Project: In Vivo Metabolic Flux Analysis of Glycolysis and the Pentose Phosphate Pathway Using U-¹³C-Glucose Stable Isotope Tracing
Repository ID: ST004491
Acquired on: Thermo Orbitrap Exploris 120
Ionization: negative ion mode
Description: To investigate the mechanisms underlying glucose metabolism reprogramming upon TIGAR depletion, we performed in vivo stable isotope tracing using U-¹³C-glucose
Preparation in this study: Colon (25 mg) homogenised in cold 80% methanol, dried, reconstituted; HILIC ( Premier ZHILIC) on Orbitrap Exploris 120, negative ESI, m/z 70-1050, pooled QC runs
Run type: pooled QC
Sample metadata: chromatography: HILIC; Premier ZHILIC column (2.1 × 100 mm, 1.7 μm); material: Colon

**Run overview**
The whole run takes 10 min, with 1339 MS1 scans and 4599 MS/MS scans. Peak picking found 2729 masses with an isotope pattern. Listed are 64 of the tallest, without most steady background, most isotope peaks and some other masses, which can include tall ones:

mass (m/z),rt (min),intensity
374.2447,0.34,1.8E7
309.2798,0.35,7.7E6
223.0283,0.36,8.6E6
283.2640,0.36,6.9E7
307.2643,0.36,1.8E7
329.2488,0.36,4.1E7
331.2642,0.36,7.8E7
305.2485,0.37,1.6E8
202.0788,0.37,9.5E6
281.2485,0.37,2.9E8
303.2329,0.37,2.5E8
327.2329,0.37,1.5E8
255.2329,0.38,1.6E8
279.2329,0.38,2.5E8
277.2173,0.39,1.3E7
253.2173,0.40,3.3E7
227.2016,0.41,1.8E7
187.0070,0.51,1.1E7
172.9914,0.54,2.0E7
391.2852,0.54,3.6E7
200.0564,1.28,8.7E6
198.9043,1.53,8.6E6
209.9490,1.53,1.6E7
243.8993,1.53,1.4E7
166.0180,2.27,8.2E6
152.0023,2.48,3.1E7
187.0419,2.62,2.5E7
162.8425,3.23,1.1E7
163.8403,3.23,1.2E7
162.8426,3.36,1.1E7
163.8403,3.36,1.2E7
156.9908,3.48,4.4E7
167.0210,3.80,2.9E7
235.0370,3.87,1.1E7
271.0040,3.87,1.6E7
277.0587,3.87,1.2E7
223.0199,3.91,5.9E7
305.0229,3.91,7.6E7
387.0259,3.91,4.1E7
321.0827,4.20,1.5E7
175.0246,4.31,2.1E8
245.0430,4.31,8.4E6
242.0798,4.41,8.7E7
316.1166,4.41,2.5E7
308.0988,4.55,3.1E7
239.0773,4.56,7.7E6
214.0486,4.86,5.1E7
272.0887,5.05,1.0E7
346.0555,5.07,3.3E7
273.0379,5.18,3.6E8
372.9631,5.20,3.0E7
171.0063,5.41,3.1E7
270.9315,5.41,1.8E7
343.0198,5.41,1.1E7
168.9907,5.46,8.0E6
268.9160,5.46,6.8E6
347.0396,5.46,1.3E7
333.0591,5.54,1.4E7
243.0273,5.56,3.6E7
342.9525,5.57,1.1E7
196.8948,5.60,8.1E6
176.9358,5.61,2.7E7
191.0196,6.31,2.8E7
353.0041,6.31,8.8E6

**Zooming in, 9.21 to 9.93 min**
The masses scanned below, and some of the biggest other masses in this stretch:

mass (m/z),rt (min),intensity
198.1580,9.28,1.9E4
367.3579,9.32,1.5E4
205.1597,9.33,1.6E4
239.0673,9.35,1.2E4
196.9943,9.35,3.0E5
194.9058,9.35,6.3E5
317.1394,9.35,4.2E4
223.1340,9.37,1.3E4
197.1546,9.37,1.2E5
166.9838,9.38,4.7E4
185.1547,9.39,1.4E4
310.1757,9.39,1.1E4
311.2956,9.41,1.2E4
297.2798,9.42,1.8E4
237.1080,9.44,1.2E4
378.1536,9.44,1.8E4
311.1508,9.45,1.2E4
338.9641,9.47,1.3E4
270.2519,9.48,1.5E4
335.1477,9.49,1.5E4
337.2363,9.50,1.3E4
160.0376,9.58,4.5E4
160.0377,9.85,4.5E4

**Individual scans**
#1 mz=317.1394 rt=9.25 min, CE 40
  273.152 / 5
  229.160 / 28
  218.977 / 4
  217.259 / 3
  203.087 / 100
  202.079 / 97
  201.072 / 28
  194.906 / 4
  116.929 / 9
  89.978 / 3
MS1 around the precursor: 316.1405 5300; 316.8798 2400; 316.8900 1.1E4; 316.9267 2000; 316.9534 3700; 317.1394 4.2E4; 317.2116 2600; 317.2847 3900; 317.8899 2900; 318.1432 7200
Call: Likely formula C18H22O5 ([M-H]-, ion C18H21O5-).

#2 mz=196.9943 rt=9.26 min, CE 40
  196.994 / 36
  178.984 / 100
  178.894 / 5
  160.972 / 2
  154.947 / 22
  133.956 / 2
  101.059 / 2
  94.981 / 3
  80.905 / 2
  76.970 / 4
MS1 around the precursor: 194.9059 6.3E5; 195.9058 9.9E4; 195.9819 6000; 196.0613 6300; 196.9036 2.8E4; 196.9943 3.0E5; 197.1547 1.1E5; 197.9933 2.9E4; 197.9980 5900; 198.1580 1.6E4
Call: Likely inorganic or metal-containing ion.

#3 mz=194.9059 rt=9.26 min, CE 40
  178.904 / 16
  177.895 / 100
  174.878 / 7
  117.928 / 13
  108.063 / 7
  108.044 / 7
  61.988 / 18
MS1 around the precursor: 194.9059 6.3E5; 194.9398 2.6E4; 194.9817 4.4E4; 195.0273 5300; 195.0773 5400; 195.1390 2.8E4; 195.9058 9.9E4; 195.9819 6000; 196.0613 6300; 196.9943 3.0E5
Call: Likely inorganic or metal-containing ion.

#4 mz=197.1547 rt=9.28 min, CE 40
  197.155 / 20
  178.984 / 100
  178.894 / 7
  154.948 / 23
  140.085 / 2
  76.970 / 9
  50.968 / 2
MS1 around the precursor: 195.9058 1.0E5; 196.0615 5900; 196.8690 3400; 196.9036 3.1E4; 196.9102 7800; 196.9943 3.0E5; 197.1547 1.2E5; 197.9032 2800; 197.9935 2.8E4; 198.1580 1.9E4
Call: Ion formula probably C12H21O2-. Some main peaks are unassigned, so the spectrum may be mixed. The spectrum may be mixed.

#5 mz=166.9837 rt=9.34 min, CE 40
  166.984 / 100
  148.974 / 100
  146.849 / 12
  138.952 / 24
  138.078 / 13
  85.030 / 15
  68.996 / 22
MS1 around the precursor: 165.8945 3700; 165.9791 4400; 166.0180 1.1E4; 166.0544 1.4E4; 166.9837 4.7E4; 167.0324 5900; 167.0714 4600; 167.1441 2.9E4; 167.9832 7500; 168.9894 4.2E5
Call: Mass differences fit H2O to 148.974. Ranked ion formulas (unconfirmed): C4H7O3S2-, score 0.59. The first would be C4H8O3S2 as [M-H]-. The spectrum may be mixed.

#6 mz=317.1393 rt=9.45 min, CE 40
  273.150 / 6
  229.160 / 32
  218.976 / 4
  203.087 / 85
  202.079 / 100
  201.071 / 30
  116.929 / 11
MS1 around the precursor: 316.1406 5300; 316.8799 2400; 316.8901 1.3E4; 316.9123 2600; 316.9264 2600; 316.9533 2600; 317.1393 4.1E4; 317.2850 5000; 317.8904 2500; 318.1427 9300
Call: Likely formula C18H22O5 ([M-H]-, ion C18H21O5-).

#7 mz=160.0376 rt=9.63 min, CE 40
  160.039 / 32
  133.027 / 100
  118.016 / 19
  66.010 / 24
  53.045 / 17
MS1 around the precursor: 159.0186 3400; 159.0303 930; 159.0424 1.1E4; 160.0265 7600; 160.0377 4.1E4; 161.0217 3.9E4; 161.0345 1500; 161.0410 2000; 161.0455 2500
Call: Likely formula C5H3N7 ([M-H]-, ion C5H2N7-).
Ranked candidates for C5H3N7 [M-H]-: N#CNc1nc(N)nc(C#N)n1 (in silico): 0.13; [4-(cyanoamino)-1,3,5-triazin-2-yl]cyanamide, N#CNc1ncnc(NC#N)n1: 0.06; N#Cc1nnc2ncnn2c1N: 0.04; N#Cc1nc(-n2cnnc2)n[nH]1 (in silico): 0.03; none of these: 0.74

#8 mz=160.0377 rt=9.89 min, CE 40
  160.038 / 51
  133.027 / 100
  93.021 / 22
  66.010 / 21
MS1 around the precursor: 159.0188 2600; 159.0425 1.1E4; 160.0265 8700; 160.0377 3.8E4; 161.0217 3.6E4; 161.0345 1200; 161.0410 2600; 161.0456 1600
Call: The ion is C5H2N7-.

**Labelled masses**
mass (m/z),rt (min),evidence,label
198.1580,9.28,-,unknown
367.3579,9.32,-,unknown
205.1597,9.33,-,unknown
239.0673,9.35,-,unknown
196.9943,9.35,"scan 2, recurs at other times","probably an inorganic or metal-containing ion (perhaps background, or a peak's tail)"
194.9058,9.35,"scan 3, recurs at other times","probably an inorganic or metal-containing ion (perhaps background, or a peak's tail)"
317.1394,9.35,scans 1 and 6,probably C18H22O5 [M-H]-
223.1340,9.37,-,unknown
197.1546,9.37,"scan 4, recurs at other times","tentatively C12H21O2- (the spectrum may be mixed) (perhaps background, or a peak's tail)"
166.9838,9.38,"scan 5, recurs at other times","unknown (perhaps background, or a peak's tail)"
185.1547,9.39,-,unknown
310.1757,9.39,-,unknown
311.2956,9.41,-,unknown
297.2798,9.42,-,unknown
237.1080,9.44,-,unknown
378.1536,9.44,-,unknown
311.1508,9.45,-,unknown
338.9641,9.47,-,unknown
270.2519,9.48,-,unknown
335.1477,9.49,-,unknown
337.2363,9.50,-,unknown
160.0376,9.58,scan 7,probably C5H3N7 [M-H]-
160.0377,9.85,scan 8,C5H2N7-